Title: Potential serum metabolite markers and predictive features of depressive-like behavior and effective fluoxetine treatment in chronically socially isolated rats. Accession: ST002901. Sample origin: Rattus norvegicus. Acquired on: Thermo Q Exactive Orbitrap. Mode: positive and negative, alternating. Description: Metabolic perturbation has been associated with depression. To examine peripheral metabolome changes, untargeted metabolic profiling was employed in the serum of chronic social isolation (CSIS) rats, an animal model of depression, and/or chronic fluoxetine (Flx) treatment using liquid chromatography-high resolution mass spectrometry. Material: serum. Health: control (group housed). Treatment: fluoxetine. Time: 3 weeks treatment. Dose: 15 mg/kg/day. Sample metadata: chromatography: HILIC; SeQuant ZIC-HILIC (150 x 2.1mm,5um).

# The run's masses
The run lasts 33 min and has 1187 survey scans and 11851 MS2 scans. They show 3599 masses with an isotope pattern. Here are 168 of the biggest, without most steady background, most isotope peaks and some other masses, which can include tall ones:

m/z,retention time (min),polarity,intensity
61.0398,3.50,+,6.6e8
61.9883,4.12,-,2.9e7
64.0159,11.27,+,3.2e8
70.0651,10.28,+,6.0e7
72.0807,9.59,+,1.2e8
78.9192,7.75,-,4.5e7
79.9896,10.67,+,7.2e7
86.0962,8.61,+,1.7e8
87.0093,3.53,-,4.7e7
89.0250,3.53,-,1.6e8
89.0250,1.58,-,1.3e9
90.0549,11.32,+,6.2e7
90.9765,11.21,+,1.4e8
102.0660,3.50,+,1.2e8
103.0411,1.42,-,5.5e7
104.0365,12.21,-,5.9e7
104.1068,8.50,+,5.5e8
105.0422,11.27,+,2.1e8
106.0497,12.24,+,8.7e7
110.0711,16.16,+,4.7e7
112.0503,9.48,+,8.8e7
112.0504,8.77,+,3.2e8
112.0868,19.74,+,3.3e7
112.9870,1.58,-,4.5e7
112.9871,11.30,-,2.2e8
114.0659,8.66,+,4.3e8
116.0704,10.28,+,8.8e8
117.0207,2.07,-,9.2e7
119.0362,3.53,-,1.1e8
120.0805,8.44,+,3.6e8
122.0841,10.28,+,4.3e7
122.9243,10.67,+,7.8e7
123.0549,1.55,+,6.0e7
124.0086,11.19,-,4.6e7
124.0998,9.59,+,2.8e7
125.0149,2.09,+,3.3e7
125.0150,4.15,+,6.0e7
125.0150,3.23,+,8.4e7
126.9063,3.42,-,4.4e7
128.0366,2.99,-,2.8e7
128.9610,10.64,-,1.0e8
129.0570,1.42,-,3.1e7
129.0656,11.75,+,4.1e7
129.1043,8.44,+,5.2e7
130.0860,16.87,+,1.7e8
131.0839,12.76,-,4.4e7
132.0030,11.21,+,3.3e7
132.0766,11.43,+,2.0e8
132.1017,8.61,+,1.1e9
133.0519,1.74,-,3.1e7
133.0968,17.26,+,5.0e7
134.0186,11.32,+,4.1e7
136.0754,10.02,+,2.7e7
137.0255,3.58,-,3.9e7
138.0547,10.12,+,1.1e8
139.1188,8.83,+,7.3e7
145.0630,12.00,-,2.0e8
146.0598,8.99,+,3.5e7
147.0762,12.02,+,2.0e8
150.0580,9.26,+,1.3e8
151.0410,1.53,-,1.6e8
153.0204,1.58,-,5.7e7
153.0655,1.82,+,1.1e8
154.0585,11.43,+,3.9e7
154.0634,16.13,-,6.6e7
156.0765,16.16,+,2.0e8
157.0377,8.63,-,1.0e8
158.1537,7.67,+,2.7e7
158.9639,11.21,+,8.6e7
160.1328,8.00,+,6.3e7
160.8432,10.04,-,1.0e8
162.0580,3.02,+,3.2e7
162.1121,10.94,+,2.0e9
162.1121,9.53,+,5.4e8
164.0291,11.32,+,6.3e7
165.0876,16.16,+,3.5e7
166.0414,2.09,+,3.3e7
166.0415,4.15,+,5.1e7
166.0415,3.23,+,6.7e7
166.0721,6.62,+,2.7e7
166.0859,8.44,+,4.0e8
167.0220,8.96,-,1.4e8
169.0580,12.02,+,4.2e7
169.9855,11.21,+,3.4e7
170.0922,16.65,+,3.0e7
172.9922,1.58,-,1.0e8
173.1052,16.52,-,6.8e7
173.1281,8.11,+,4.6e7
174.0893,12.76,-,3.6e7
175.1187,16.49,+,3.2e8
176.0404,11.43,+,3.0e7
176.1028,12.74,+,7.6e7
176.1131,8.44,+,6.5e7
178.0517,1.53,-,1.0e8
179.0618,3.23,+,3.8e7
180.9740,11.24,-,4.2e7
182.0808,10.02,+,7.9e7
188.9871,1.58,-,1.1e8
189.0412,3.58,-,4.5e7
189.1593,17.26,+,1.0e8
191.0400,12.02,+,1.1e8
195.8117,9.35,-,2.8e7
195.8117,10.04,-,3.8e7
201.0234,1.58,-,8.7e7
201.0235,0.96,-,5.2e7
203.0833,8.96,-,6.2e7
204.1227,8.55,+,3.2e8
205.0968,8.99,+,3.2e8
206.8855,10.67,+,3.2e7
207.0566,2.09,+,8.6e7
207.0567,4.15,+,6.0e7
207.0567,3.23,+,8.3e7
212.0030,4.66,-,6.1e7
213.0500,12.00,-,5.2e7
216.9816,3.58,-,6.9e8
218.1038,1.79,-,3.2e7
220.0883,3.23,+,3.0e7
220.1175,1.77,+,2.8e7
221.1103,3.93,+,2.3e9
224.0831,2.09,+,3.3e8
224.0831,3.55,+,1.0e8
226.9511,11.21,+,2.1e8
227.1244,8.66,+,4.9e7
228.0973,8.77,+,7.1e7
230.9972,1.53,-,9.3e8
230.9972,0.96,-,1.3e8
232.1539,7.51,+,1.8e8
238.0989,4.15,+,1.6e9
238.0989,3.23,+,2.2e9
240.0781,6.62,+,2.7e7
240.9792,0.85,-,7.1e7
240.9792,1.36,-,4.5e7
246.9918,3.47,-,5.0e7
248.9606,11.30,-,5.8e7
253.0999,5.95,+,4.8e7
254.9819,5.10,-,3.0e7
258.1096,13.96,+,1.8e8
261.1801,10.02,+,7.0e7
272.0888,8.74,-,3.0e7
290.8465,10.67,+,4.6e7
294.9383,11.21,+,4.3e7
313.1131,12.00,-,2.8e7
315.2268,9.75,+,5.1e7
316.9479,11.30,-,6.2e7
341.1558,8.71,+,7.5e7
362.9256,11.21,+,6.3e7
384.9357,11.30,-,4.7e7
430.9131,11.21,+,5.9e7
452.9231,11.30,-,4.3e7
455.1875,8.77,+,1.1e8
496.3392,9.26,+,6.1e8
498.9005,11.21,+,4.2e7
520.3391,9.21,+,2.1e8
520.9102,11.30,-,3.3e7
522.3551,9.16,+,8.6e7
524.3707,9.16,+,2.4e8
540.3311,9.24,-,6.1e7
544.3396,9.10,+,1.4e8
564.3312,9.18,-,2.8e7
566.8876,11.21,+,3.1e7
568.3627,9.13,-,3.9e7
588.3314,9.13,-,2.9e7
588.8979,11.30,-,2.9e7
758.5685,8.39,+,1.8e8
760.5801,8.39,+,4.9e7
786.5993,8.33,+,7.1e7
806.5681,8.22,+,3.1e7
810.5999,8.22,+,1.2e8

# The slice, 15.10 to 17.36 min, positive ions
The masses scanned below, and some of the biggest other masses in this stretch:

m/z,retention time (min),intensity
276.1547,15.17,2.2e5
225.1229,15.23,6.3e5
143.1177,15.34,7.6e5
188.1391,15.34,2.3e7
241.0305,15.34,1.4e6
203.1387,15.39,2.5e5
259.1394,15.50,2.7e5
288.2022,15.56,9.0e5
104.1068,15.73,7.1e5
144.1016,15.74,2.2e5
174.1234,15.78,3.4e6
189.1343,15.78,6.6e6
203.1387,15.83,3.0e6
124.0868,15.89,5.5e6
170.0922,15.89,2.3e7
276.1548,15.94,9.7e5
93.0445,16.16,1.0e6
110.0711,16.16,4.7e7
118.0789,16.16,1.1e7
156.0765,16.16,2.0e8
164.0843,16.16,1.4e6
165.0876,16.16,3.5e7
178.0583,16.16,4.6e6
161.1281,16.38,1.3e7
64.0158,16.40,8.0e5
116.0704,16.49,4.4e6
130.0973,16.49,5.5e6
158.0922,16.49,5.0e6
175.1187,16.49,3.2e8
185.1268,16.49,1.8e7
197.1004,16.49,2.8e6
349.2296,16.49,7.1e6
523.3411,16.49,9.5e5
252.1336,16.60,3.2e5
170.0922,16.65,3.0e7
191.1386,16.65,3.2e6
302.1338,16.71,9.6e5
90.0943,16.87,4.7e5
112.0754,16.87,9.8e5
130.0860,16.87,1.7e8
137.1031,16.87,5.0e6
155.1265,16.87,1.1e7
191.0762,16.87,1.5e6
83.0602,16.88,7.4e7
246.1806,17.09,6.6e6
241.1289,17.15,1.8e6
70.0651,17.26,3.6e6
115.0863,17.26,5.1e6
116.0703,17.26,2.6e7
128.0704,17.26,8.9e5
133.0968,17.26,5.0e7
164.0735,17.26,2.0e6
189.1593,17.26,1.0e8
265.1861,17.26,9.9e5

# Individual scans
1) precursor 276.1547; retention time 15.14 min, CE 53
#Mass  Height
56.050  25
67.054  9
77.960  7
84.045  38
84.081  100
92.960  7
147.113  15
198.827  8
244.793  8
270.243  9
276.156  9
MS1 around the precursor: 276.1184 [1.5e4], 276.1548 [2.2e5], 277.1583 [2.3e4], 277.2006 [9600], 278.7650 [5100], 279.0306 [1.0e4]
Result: Ion C11H22N3O5+, likely [M+H]+ of C11H21N3O5; structure open.
Chance of each structure for C11H21N3O5 [M+H]+:
  gamma-Glutamyllysine, NCCCCC(NC(=O)CCC(N)C(=O)O)C(=O)O (0.18)
  lysylglutamic acid, NCCCCC(N)C(=O)NC(CCC(=O)O)C(=O)O (0.10)
  H-Glu-Lys-OH, NCCCCC(NC(=O)C(N)CCC(=O)O)C(=O)O (0.04)
  NC(CCCCNC(=O)CCC(N)C(=O)O)C(=O)O (0.04)
  not listed (0.64)
Peak formulas, by exact mass:
  276.156 = C11H22N3O5+ precursor
  147.113 = C6H15N2O2+
  84.081 = C5H10N+
  84.045 = C4H6NO+
  67.054 = C5H7+
  56.050 = C3H6N+

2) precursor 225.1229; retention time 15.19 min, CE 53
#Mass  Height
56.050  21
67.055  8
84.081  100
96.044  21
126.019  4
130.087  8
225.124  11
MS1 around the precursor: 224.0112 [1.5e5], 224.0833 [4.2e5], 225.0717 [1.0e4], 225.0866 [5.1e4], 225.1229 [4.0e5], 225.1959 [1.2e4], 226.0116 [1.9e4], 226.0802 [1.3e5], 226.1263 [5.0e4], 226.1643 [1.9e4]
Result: Ion formula C11H17N2O3+; adduct and structure open.
Chance of each structure:
  2-amino-6-(3-hydroxypyridin-1-ium-1-yl)hexanoic acid, NC(CCCC[n+]1cccc(O)c1)C(=O)O as [M]+ (0.22)
  NC(CCCCn1ccc(=O)cc1)C(=O)O as [M+H]+ (in silico) (0.06)
  not listed (0.72)
Peak formulas, by exact mass:
  225.124 = C11H17N2O3+ precursor
  130.087 = C6H12NO2+
  126.019 = C5H4NO3+
  96.044 = C5H6NO+
  84.081 = C5H10N+
  67.055 = C5H7+
  56.050 = C3H6N+

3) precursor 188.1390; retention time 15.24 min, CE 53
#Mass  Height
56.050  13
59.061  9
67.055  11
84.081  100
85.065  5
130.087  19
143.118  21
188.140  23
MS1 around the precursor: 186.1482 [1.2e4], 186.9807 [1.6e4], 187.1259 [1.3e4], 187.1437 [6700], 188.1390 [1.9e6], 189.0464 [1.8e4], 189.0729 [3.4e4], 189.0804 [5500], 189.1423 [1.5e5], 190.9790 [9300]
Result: NIL, C8H17N3O2, [M+H]+, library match (level 2). SMILES CC(N)=NCCCCC(N)C(=O)O.
Peak formulas, by exact mass:
  188.140 = C8H18N3O2+ precursor
  143.118 = C7H15N2O+
  130.087 = C6H12NO2+
  85.065 = C5H9O+
  84.081 = C5H10N+
  67.055 = C5H7+
  59.061 = C2H7N2+
  56.050 = C3H6N+

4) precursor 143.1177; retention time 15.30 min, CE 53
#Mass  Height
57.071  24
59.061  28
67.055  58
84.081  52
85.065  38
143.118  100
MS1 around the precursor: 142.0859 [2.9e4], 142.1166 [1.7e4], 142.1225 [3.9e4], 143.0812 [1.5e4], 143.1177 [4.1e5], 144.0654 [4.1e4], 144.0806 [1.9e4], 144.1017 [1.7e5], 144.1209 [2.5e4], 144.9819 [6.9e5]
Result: Appears at about the same time as scan 3, which has this ion among its fragments, so it may be a piece broken off in the ion source. Without that clue: Ion formula C7H15N2O+; adduct and structure open.
Peak formulas, by exact mass:
  143.118 = C7H15N2O+ precursor
  85.065 = C5H9O+
  84.081 = C5H10N+
  67.055 = C5H7+
  59.061 = C2H7N2+
  57.071 = C4H9+

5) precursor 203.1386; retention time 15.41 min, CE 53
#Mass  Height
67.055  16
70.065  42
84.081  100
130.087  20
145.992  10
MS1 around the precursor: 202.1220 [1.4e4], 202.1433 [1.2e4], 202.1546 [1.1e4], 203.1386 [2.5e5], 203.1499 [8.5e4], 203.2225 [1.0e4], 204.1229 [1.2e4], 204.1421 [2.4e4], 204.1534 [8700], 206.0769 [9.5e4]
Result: Ion formula C9H19N2O3+; adduct and structure open.
Peak formulas, by exact mass:
  130.087 = C6H12NO2+
  84.081 = C5H10N+
  70.065 = C4H8N+
  67.055 = C5H7+

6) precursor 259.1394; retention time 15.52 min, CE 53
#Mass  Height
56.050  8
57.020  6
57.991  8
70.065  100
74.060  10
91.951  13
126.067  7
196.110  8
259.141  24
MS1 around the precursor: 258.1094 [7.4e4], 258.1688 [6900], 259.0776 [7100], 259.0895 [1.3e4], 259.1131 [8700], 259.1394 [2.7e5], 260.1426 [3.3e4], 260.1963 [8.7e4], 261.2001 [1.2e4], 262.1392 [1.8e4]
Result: Candidate ion formulas, none certain: C10H19N4O4+ 0.82. The first would be C10H18N4O4 as [M+H]+. Under C10H19N4O4+: assigned product ions: 196.110 C9H14N3O2+, 126.067 C5H8N3O+, 74.060 C3H8NO+, 70.065 C4H8N+, 56.050 C3H6N+.

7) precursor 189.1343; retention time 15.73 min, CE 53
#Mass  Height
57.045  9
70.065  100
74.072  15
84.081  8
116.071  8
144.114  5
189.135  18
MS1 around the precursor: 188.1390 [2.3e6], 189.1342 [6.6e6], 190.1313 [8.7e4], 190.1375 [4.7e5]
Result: Ion C7H17N4O2+, likely [M+H]+ of C7H16N4O2; structure open.
Chance of each structure for C7H16N4O2 [M+H]+:
  N(5)-methyl-arginine, CN(CCCC(N)C(=O)O)C(=N)N (0.11)
  not listed (0.89)
Peak formulas, by exact mass:
  189.135 = C7H17N4O2+ precursor
  144.114 = C6H14N3O+
  116.071 = C5H10NO2+
  84.081 = C5H10N+
  70.065 = C4H8N+
  57.045 = C2H5N2+

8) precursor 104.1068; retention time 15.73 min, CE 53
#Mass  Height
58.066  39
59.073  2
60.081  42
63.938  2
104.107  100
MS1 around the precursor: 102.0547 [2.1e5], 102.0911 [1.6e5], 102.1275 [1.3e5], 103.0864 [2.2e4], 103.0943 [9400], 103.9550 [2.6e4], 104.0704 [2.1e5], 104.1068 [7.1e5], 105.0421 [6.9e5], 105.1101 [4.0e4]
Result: C5H14NO, seen as [M]+; assigned to Choline, C[N+](C)(C)CCO.
Chance of each structure for C5H14NO [M]+:
  Choline, C[N+](C)(C)CCO (0.92)
  not listed (0.08)
Peak formulas, by exact mass:
  104.107 = C5H14NO+ precursor
  60.081 = C3H10N+ protonated trimethylamine
  58.066 = C3H8N+ dimethyliminium

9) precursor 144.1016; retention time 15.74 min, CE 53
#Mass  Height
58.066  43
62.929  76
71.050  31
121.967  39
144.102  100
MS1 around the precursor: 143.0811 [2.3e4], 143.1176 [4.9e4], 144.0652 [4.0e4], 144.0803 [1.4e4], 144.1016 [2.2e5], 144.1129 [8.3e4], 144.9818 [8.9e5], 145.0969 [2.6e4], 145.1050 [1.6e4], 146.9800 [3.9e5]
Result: Best ion formula, uncertain: C7H14NO2+.

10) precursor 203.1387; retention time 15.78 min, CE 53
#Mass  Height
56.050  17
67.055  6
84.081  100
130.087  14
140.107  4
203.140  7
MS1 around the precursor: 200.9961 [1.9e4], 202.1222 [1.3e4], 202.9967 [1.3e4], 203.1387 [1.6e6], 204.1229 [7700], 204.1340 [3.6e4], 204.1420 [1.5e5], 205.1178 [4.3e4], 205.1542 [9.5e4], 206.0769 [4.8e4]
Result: Ion C9H19N2O3+, likely [M+H]+ of C9H18N2O3; structure open.
Peak formulas, by exact mass:
  203.140 = C9H19N2O3+ precursor
  140.107 = C8H14NO+
  130.087 = C6H12NO2+
  84.081 = C5H10N+
  67.055 = C5H7+
  56.050 = C3H6N+

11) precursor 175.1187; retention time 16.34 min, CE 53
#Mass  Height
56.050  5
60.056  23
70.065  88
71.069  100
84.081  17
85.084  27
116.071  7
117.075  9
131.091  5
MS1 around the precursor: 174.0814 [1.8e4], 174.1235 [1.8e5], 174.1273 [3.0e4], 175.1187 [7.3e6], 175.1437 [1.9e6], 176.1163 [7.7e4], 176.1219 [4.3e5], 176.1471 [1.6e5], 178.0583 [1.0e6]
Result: Ion formula C6H15N4O2+; adduct and structure open.
Peak formulas, by exact mass:
  116.071 = C5H10NO2+
  84.081 = C5H10N+
  70.065 = C4H8N+
  56.050 = C3H6N+

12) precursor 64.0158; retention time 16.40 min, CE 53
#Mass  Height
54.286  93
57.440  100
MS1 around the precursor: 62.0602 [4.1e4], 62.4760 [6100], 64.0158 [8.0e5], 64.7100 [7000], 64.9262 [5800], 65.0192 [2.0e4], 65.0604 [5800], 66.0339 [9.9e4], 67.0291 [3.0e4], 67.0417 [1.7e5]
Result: Best ion formula, uncertain: C2H3NNa+. Possibly formed in the source. Much of the strong signal is not assigned to this ion.

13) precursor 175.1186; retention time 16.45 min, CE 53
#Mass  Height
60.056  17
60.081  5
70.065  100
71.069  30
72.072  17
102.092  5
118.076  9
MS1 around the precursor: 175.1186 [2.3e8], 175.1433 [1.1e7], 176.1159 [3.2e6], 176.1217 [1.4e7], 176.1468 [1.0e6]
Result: [M+H]+ of C6H14N4O2; best candidate, uncertain: Arginine, NC(N)=NCCCC(N)C(=O)O.
Chance of each structure for C6H14N4O2 [M+H]+:
  Arginine, NC(N)=NCCCC(N)C(=O)O (0.55)
  not listed (0.45)
Peak formulas, by exact mass:
  102.092 = C5H12NO+
  70.065 = C4H8N+
  60.081 = C3H10N+

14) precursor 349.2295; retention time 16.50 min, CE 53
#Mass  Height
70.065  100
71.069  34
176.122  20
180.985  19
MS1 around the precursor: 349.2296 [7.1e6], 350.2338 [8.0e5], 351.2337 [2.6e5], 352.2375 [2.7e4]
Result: Appears at about the same time as scan 13, and the two masses fit one molecule, C6H14N4O2, as [M+H]+ there and [2M+H]+ here. Likely Arginine, NC(N)=NCCCC(N)C(=O)O (C6H14N4O2, [2M+H]+). Class: Carboxylic acids and derivatives. Another ion of the same compound would help confirm this.
Peak formulas, by exact mass:
  70.065 = C4H8N+

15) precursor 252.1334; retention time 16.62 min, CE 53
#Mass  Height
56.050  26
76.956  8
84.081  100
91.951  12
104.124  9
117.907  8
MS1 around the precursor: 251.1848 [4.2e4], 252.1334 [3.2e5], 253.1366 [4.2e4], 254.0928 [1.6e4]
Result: Candidate ion formulas, none certain: C12H18N3O3+ 0.42.

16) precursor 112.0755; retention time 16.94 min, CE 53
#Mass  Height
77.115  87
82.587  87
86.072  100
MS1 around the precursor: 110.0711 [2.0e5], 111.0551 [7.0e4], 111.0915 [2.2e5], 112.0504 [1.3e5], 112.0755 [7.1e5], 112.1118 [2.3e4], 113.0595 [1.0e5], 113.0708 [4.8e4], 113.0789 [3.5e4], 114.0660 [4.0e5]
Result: Ion formula C6H10NO+; adduct and structure open. This scan alone may not settle the call. Much of the strong signal is not assigned to this ion.

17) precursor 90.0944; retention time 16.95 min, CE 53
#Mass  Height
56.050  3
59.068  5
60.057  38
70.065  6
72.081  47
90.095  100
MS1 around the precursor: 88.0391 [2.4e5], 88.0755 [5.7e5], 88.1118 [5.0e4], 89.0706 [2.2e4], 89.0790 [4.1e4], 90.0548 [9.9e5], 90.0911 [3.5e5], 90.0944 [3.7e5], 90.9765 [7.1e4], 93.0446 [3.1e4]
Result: Not annotated. The spectrum may be mixed.

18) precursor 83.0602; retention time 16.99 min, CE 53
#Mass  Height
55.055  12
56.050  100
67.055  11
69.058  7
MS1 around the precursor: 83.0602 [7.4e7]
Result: Ion C4H7N2+, likely [M+H]+ of C4H6N2; structure open.
Chance of each structure for C4H6N2 [M+H]+:
  Fomepizole, Cc1cn[nH]c1 (0.47)
  4-methylimidazole, Cc1cnc[nH]1 (0.06)
  not listed (0.47)
Peak formulas, by exact mass:
  56.050 = C3H6N+

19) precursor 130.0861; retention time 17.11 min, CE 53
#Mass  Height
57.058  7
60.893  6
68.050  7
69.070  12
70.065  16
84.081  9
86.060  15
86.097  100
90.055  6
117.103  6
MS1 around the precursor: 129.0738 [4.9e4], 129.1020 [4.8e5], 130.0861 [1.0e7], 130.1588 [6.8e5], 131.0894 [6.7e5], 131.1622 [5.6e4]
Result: Ion formula C6H12NO2+; adduct and structure open. Possibly formed in the source.
Peak formulas, by exact mass:
  90.055 = C3H8NO2+
  86.097 = C5H12N+
  86.060 = C4H8NO+
  84.081 = C5H10N+
  70.065 = C4H8N+
  69.070 = C5H9+
  68.050 = C4H6N+

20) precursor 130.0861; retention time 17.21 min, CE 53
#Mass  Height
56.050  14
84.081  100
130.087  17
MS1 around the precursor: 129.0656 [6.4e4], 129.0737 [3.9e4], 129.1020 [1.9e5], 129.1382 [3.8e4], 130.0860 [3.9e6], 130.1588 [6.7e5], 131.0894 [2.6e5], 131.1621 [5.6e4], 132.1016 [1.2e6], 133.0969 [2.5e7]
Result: Ion formula C6H12NO2+; adduct and structure open. Possibly formed in the source.
Peak formulas, by exact mass:
  130.087 = C6H12NO2+ precursor
  84.081 = C5H10N+
  56.050 = C3H6N+

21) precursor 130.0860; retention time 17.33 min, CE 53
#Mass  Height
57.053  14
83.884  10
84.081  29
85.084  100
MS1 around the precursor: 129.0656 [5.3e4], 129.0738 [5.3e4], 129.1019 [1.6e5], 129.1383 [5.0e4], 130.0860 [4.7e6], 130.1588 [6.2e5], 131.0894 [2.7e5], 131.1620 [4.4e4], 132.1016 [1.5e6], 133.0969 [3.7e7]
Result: Ion formula C6H12NO2+; adduct and structure open. Much of the strong signal is not assigned to this ion.

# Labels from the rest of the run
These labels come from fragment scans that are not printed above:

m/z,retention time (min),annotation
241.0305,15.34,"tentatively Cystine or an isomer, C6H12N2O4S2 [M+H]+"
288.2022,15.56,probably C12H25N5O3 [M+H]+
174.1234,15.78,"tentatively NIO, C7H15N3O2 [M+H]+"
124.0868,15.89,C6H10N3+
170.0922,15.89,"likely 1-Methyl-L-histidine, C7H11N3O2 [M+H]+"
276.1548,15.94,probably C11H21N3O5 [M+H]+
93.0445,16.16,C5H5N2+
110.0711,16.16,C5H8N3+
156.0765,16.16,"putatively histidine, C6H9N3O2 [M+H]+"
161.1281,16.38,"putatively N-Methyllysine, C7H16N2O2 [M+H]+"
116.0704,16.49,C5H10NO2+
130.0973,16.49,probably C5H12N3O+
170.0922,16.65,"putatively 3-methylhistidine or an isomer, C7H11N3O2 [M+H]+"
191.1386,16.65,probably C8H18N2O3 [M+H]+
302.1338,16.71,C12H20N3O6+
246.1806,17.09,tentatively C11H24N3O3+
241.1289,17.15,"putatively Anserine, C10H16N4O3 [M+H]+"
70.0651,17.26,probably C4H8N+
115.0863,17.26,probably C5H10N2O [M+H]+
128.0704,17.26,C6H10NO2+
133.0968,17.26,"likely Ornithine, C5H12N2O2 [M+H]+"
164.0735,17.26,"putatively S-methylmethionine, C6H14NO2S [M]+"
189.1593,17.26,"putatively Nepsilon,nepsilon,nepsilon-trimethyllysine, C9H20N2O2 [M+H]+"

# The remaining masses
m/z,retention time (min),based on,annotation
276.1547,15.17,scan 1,probably C11H21N3O5 [M+H]+
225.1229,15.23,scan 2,C11H17N2O3+
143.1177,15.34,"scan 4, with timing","C7H15N2O+, probably an in-source fragment of the molecule that gives 188.1391 (putatively NIL)"
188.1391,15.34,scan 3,"putatively NIL, C8H17N3O2 [M+H]+"
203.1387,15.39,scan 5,C9H19N2O3+
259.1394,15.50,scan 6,not assigned
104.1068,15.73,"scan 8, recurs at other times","Choline, C5H14NO [M]+ (perhaps background, or a peak's tail)"
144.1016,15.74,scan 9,tentatively C7H14NO2+
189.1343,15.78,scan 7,probably C7H16N4O2 [M+H]+
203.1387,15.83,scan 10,probably C9H18N2O3 [M+H]+
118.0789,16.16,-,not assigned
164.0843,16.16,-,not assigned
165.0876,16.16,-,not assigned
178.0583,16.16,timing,probably [M+Na]+ of the molecule that gives 156.0765 (putatively histidine)
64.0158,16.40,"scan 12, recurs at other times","tentatively C2H3NNa+ (the spectrum may be mixed) (perhaps background, or a peak's tail)"
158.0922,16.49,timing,probably [M+H-NH3]+ of the molecule that gives 349.2296 (likely Arginine)
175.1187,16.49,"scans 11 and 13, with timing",probably [M+H]+ of the molecule that gives 349.2296 (likely Arginine)
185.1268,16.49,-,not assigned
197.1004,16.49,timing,probably [M+Na]+ of the molecule that gives 349.2296 (likely Arginine)
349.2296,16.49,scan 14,"likely Arginine, C6H14N4O2 [2M+H]+"
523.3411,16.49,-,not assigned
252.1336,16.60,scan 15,not assigned
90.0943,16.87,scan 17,not assigned
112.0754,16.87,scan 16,probably C6H10NO+ (the spectrum may be mixed)
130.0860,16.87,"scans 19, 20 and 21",C6H12NO2+
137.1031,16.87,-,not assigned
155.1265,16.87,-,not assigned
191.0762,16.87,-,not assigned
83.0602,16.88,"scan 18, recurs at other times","probably C4H6N2 [M+H]+ (perhaps background, or a peak's tail)"
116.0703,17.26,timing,probably [M+H-NH3]+ of the molecule that gives 133.0968 (likely Ornithine)
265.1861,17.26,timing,probably [2M+H]+ of the molecule that gives 133.0968 (likely Ornithine)

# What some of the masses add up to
- At 15.34 min, 2 masses probably come from one molecule, putatively NIL (C8H17N3O2): 188.1391 [M+H]+ and 143.1177 fragment.
- At 16.16 min, 2 masses probably come from one molecule, putatively histidine (C6H9N3O2): 156.0765 [M+H]+ and 178.0583 [M+Na]+.
- At 16.49 min, 4 masses probably come from one molecule, likely Arginine (C6H14N4O2): 349.2296 [2M+H]+, 175.1187 [M+H]+, 197.1004 [M+Na]+ and 158.0922 [M+H-NH3]+.
- At 17.26 min, 3 masses probably come from one molecule, likely Ornithine (C5H12N2O2): 133.0968 [M+H]+, 265.1861 [2M+H]+ and 116.0703 [M+H-NH3]+.